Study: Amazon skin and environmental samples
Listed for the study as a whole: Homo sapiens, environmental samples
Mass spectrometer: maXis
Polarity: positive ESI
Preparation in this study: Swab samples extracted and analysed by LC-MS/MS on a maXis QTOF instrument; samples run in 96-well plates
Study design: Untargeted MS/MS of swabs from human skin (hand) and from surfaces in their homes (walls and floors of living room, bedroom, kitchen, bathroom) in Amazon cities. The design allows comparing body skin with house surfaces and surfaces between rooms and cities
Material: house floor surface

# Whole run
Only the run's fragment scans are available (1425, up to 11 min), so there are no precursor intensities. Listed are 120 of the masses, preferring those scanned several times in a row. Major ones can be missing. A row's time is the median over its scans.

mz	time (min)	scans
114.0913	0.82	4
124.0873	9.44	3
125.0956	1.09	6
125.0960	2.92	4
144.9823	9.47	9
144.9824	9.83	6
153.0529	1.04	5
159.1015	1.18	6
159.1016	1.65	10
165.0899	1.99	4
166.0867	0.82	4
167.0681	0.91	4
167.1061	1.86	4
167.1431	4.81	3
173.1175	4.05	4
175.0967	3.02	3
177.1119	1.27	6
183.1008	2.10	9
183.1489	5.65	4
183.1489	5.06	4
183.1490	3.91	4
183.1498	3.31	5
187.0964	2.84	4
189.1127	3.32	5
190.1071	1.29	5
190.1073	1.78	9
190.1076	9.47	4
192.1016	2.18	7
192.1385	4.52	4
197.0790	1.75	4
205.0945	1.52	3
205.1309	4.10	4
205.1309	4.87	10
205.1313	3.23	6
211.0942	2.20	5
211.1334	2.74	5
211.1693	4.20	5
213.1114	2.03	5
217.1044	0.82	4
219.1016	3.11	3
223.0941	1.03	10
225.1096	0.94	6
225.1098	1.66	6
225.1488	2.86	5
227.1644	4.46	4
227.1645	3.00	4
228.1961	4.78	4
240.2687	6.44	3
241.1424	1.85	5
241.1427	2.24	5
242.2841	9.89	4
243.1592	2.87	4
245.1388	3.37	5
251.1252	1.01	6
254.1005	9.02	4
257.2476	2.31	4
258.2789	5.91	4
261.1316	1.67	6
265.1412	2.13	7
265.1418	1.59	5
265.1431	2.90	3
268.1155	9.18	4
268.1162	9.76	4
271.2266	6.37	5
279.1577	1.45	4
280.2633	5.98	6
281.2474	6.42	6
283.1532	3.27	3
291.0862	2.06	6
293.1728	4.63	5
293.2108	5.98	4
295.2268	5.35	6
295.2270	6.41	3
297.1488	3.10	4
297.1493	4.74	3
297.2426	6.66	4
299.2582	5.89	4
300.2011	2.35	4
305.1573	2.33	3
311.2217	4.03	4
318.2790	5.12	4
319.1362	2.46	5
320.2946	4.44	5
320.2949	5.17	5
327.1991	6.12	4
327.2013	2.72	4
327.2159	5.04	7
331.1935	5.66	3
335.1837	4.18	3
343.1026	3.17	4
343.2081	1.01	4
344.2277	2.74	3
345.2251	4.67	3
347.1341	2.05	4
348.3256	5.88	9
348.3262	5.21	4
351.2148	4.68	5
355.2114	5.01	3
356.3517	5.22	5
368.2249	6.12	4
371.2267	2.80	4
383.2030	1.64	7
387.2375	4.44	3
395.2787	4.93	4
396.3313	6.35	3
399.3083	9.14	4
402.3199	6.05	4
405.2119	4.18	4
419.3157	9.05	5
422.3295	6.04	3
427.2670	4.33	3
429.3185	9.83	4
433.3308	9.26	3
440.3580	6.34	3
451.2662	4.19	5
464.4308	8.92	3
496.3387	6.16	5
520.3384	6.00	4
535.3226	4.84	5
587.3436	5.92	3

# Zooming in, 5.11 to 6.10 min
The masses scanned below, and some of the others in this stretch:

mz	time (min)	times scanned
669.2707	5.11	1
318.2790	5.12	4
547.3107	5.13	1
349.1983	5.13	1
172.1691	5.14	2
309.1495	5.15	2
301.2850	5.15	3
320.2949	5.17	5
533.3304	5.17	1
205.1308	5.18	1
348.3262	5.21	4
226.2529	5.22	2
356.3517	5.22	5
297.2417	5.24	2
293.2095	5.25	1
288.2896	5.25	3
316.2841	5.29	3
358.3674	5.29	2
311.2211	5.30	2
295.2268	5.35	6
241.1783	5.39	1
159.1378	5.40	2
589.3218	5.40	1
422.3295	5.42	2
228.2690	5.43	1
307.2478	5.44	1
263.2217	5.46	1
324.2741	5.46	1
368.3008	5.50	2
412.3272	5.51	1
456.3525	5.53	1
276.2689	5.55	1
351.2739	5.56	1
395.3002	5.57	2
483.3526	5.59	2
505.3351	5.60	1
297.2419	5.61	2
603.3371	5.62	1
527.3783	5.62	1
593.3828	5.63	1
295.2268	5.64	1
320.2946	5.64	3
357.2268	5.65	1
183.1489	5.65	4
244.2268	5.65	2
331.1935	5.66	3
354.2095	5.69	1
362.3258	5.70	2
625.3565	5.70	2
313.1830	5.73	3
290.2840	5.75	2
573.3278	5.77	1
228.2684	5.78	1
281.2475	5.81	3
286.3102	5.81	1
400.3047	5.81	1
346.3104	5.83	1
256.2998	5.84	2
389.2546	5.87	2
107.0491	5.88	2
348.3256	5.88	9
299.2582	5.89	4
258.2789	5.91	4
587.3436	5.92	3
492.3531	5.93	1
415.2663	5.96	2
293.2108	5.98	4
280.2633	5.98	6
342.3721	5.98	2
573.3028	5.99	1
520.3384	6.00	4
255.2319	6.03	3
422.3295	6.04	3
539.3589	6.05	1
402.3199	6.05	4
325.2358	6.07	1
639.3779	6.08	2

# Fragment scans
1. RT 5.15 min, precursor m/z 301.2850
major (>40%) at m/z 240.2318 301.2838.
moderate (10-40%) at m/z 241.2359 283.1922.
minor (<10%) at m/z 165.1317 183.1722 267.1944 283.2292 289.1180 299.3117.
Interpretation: Best ion formula, uncertain: C17H37N2O2+. (p = 0.68).
Peaks:
301.2838 C17H37N2O2+ (precursor)
240.2318 C15H30NO+ (C2H7NO lost)
Ranked candidates:
38% lauramidopropyl dimethylamine oxide, CCCCCCCCCCCC(=O)NCCC[N+](C)(C)[O-] as [M+H]+
4% N-[3-(2-hydroxyethylamino)propyl]dodecanamide, CCCCCCCCCCCC(=O)NCCCNCCO as [M+H]+
4% N-[3-(1-hydroxyethylamino)propyl]dodecanamide, CCCCCCCCCCCC(=O)NCCCNC(C)O as [M+H]+
4% 3-(dodecanoylamino)propyl-hydroxy-dimethylazanium, CCCCCCCCCCCC(=O)NCCC[N+](C)(C)O as [M]+
50% other

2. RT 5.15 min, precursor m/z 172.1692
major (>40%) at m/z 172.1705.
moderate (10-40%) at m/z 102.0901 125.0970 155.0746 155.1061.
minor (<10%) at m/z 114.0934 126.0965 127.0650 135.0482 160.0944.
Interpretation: Best ion formula, uncertain: C10H22NO+. A better scan would help confirm this.

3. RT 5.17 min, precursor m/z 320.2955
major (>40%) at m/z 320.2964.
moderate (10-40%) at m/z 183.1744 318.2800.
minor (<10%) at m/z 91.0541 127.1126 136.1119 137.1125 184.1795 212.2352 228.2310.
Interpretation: Best ion formula, uncertain: C21H38NO+. (p = 0.86).
Peaks:
320.2964 C21H38NO+ (precursor)
228.2310 C14H30NO+ (C7H8 lost)
183.1744 C12H23O+
136.1119 C9H14N+
127.1126 C8H15O+
91.0541 C7H7+

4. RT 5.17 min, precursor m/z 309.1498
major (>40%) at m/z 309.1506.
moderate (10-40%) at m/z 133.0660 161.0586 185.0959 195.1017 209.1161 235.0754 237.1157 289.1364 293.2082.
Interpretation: Best ion formula, uncertain: C20H21O3+. A better scan would help confirm this.

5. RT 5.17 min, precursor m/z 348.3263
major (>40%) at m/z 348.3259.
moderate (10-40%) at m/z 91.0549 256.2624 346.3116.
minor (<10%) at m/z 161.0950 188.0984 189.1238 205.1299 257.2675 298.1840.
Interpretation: Best ion formula, uncertain: C23H42NO+.

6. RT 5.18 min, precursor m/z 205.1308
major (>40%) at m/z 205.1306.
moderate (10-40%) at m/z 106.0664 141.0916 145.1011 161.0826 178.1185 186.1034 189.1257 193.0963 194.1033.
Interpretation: Best ion formula, uncertain: C10H18N2NaO+. This ion alone may not settle the call. Much of the strong signal is not assigned to this ion.

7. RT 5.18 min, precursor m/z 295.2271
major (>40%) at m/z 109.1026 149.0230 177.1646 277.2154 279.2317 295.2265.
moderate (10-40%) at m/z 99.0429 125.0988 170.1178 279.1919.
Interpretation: Ion formula C18H31O3+; adduct and structure open.

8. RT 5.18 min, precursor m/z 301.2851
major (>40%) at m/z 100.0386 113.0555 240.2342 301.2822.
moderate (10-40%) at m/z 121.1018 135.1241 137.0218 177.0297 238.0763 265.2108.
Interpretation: Best ion formula, uncertain: C17H37N2O2+. Much of the strong signal is not assigned to this ion.

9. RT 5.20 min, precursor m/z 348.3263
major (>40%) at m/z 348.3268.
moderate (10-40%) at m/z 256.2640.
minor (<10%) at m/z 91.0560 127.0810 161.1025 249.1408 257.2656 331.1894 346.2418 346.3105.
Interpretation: Best ion formula, uncertain: C23H42NO+.

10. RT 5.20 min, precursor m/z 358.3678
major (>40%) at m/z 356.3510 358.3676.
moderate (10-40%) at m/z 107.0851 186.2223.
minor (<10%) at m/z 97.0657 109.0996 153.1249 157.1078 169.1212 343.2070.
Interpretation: Best ion formula, uncertain: C22H48NO2+.

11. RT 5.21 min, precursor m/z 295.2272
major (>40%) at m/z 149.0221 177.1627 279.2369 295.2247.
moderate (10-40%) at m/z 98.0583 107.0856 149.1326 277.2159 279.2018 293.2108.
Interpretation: Neutral losses: H2O to 277.2159. Fragments with one fitting formula: 149.1326 C11H17+, 107.0856 C8H11+. Formula: undetermined. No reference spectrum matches.

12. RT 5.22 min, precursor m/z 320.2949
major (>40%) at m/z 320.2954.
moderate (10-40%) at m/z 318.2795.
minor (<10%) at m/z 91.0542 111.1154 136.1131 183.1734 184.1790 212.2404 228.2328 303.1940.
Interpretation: Best ion formula, uncertain: C21H38NO+.

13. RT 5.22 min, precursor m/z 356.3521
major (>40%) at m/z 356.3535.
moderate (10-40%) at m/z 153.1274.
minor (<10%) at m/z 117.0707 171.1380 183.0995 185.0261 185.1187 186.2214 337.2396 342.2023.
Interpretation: Best ion formula, uncertain: C22H46NO2+.

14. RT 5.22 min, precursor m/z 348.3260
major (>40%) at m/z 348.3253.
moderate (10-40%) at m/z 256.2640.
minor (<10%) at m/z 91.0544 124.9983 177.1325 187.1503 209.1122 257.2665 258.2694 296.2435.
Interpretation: Best ion formula, uncertain: C23H42NO+.

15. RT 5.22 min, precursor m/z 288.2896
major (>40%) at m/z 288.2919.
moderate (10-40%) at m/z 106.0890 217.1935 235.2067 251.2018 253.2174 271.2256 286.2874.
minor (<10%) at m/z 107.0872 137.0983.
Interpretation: Best ion formula, uncertain: C17H38NO2+. Much of the strong signal is not assigned to this ion.

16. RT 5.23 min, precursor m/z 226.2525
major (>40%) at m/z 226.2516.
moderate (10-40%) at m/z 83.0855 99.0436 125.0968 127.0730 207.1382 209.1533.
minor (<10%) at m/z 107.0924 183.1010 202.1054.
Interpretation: Fragments with one fitting formula: 83.0855 C6H11+. Formula: undetermined. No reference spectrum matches.

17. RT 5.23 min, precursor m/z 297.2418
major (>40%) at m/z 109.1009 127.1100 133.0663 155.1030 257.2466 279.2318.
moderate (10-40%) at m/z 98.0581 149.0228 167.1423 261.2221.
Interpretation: Neutral losses: H2O to 279.2318. Fragments with one fitting formula: 109.1009 C8H13+. Formula: undetermined. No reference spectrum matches.

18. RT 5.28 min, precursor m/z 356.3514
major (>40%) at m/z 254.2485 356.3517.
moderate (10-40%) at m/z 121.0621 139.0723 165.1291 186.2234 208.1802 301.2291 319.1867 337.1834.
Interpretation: Best ion formula, uncertain: C22H46NO2+. A better scan would help confirm this. Much of the strong signal is not assigned to this ion.

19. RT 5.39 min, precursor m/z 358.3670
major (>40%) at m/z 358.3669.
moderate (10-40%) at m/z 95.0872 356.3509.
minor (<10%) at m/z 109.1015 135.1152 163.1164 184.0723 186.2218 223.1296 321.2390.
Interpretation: Best ion formula, uncertain: C22H48NO2+. A better scan would help confirm this.

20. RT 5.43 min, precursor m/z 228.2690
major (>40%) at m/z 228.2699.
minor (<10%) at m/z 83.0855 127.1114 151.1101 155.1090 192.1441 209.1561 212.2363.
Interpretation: Ion formula C15H34N+; adduct and structure open. (p = 0.99).
Peaks:
228.2699 C15H34N+ (precursor)
212.2363 C14H30N+ (CH4 lost)
83.0855 C6H11+

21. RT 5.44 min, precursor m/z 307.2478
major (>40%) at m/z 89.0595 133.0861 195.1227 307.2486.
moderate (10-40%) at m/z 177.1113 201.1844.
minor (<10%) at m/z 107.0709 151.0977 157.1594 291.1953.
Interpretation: Ion formula C16H35O5+; adduct and structure open. (p = 1.00). Likely class: Organooxygen compounds.
Peaks:
307.2486 C16H35O5+ (precursor)
201.1844 C12H25O2+
195.1227 C8H19O5+
177.1113 C8H17O4+
157.1594 C10H21O+
133.0861 C6H13O3+
107.0709 C4H11O3+
89.0595 C4H9O2+

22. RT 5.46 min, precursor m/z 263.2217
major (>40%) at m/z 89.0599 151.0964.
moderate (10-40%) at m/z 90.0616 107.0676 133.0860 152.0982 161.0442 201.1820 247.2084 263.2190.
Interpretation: C14H31O4+; most likely C14H30O4 as [M+H]+. No structure assigned. (p = 0.91). Likely class: Organooxygen compounds.
Peaks:
263.2190 C14H31O4+ (precursor)
151.0964 C6H15O4+
Ranked candidates for C14H30O4 [M+H]+:
38% 2-[2-(2-octoxyethoxy)ethoxy]ethanol, CCCCCCCCOCCOCCOCCO
6% 2-[2-[2-(2-ethylhexoxy)ethoxy]ethoxy]ethanol, CCCCC(CC)COCCOCCOCCO
56% other

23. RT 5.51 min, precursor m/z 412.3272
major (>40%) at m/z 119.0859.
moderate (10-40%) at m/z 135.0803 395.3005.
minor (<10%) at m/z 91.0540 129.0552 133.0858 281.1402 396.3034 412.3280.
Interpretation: C20H46NO7+; most likely C20H42O7 as [M+NH4]+. No structure assigned. (p = 0.96). Likely class: Organooxygen compounds.
Peaks:
412.3280 C20H46NO7+ (precursor)
395.3005 C20H43O7+ (NH3 lost)
135.0803 C9H11O+
133.0858 C6H13O3+
129.0552 C6H9O3+
119.0859 C9H11+
Ranked candidates for C20H42O7 [M+NH4]+:
47% CCCCCCCCOCCOCCOCCOCCOCCOCCO
53% other

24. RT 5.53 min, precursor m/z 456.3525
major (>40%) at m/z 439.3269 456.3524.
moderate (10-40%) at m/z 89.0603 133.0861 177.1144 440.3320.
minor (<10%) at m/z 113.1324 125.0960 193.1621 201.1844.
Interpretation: Ion formula C22H50NO8+; adduct and structure open. (p = 0.99). Likely class: Organooxygen compounds.
Peaks:
456.3524 C22H50NO8+ (precursor)
439.3269 C22H47O8+ (NH3 lost)
201.1844 C12H25O2+
177.1144 C11H15NO+•
133.0861 C6H13O3+
125.0960 C8H13O+
113.1324 C8H17+
89.0603 C4H9O2+

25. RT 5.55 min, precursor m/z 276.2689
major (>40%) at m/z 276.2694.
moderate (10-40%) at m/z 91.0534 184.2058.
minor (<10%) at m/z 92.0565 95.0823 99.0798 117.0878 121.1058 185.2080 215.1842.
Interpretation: Ion formula C19H34N+; adduct and structure open. (p = 0.98). Likely class: Benzene and substituted derivatives.
Peaks:
276.2694 C19H34N+ (precursor)
184.2058 C12H26N+ (C7H8 lost)
91.0534 C7H7+

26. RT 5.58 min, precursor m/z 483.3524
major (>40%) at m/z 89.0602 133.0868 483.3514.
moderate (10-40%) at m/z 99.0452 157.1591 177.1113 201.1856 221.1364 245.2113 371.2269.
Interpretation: C24H51O9+; most likely C24H50O9 as [M+H]+. No structure assigned. (p = 0.93). Likely class: Organooxygen compounds.
Peaks:
483.3514 C24H51O9+ (precursor)
371.2269 C16H35O9+
245.2113 C14H29O3+
201.1856 C12H25O2+
177.1113 C8H17O4+
157.1591 C10H21O+
133.0868 C6H13O3+
89.0602 C4H9O2+
Ranked candidates for C24H50O9 [M+H]+:
26% CCCCCCCCOCCOCCOCCOCCOCCOCCOCCOCCO
74% other

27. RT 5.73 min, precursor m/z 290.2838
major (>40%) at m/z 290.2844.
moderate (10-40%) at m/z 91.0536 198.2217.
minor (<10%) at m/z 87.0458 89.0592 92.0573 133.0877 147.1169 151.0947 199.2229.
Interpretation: Ion formula C20H36N+; adduct and structure open. (p = 0.93). Likely class: Benzene and substituted derivatives.
Peaks:
290.2844 C20H36N+ (precursor)
198.2217 C13H28N+ (C7H8 lost)
147.1169 C11H15+
91.0536 C7H7+

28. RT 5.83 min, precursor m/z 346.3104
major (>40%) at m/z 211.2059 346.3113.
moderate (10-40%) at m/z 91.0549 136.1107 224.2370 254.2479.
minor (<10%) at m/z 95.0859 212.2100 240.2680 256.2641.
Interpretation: Best ion formula, uncertain: C23H40NO+. (p = 0.76).
Peaks:
346.3113 C23H40NO+ (precursor)
256.2641 C16H34NO+ (C7H6 lost)
254.2479 C16H32NO+ (C7H8 lost)
240.2680 C16H34N+
224.2370 C15H30N+
211.2059 C14H27O+
95.0859 C7H11+
91.0549 C7H7+

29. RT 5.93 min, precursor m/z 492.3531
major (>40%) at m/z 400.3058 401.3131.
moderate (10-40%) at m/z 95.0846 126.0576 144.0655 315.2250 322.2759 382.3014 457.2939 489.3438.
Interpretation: Fragments with one fitting formula: 144.0655 C6H10NO3+. Formula: undetermined. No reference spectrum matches.

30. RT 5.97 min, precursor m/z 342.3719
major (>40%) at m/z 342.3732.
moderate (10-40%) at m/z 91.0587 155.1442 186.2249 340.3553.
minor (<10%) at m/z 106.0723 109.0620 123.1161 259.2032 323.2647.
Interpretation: Fragments with one fitting formula: 123.1161 C9H15+. Formula: undetermined. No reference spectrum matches.

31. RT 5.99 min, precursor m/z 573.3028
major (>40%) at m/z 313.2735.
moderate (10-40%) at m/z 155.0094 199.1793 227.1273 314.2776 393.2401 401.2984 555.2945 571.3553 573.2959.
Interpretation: A weak lead: LPI 16:0, C25H49O12P, [M+H]+. (p = 0.57).
Peaks:
555.2945 C25H48O11P+ (H2O lost)
393.2401 C19H38O6P+
313.2735 C19H37O3+
227.1273 C12H19O4+
155.0094 C3H8O5P+

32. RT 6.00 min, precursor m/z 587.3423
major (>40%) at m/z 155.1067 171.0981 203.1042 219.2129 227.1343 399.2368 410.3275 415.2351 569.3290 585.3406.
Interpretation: Best ion formula, uncertain: C30H51O11+. A better scan would help confirm this. Much of the strong signal is not assigned to this ion.

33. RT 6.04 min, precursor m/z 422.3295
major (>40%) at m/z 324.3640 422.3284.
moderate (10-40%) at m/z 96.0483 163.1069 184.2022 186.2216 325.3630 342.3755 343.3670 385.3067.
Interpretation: Fragments with one fitting formula: 163.1069 C6H15N2O3+. Formula: undetermined. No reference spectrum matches.

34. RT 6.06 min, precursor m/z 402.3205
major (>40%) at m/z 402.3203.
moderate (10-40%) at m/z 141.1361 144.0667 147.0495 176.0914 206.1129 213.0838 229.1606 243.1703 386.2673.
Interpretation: Best ion formula, uncertain: C22H44NO5+. A better scan would help confirm this. Much of the strong signal is not assigned to this ion.

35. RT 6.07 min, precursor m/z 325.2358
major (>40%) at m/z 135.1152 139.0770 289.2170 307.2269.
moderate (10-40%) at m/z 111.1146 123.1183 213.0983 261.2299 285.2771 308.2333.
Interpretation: Formula: undetermined. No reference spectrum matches.

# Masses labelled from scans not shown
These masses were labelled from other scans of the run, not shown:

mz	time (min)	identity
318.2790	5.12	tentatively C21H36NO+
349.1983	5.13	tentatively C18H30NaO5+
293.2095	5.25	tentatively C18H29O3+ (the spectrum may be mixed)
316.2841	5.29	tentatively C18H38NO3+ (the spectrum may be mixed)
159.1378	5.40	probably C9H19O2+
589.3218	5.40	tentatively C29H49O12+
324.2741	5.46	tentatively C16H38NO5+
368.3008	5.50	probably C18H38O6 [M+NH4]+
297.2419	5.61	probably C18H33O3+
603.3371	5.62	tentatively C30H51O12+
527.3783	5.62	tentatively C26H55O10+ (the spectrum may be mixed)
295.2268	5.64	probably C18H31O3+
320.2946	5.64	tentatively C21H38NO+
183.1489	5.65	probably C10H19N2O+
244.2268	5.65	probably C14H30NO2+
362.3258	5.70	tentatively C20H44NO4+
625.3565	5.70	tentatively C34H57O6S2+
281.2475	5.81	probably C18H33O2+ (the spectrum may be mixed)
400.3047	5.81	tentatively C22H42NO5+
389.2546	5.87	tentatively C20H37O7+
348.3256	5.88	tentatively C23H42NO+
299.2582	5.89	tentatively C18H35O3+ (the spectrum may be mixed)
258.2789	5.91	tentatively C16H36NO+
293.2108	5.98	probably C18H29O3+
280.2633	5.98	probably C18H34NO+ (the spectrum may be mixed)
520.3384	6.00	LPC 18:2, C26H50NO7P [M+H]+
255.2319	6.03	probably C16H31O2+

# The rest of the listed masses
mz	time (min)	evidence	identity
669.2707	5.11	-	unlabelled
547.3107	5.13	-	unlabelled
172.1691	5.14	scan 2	tentatively C10H22NO+
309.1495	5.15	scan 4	tentatively C20H21O3+
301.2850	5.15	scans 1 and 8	tentatively C17H37N2O2+
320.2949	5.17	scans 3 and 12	tentatively C21H38NO+
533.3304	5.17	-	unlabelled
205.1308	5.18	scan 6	tentatively C10H18N2NaO+ (the spectrum may be mixed)
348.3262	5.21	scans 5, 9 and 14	tentatively C23H42NO+
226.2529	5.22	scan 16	unlabelled
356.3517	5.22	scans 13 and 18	tentatively C22H46NO2+
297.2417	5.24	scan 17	unlabelled
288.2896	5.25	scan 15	tentatively C17H38NO2+ (the spectrum may be mixed)
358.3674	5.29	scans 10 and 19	tentatively C22H48NO2+
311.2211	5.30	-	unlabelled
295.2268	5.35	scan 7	probably C18H31O3+
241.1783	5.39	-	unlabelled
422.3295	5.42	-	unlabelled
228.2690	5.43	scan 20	C15H34N+
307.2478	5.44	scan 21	C16H35O5+
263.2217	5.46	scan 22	probably C14H30O4 [M+H]+
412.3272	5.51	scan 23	probably C20H42O7 [M+NH4]+
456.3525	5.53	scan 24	C22H50NO8+
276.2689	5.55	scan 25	C19H34N+
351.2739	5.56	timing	probably [M+H]+ of the molecule that gives 368.3008 (C18H38O6)
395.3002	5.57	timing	probably [M+H]+ of the molecule that gives 412.3272 (C20H42O7)
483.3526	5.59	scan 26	probably C24H50O9 [M+H]+
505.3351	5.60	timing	probably [M+Na]+ of the molecule that gives 483.3526 (C24H50O9)
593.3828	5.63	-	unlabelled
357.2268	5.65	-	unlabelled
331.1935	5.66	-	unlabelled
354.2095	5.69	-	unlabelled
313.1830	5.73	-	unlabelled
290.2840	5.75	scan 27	C20H36N+
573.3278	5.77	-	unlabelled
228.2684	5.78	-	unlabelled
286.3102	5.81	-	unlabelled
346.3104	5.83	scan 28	tentatively C23H40NO+
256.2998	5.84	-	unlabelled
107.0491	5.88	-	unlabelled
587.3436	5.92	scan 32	tentatively C30H51O11+ (the spectrum may be mixed)
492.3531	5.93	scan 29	unlabelled
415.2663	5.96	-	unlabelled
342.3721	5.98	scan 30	unlabelled
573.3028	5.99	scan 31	tentatively LPI 16:0, C25H49O12P [M+H]+
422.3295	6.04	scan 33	unlabelled
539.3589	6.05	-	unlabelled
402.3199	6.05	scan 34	tentatively C22H44NO5+ (the spectrum may be mixed)
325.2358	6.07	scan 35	unlabelled
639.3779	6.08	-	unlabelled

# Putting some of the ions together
- At 5.50 min, 2 masses probably come from one molecule, C18H38O6: 368.3008 [M+NH4]+ and 351.2739 [M+H]+.
- At 5.51 min, 2 masses probably come from one molecule, C20H42O7: 412.3272 [M+NH4]+ and 395.3002 [M+H]+.
- At 5.59 min, 2 masses probably come from one molecule, C24H50O9: 483.3526 [M+H]+ and 505.3351 [M+Na]+.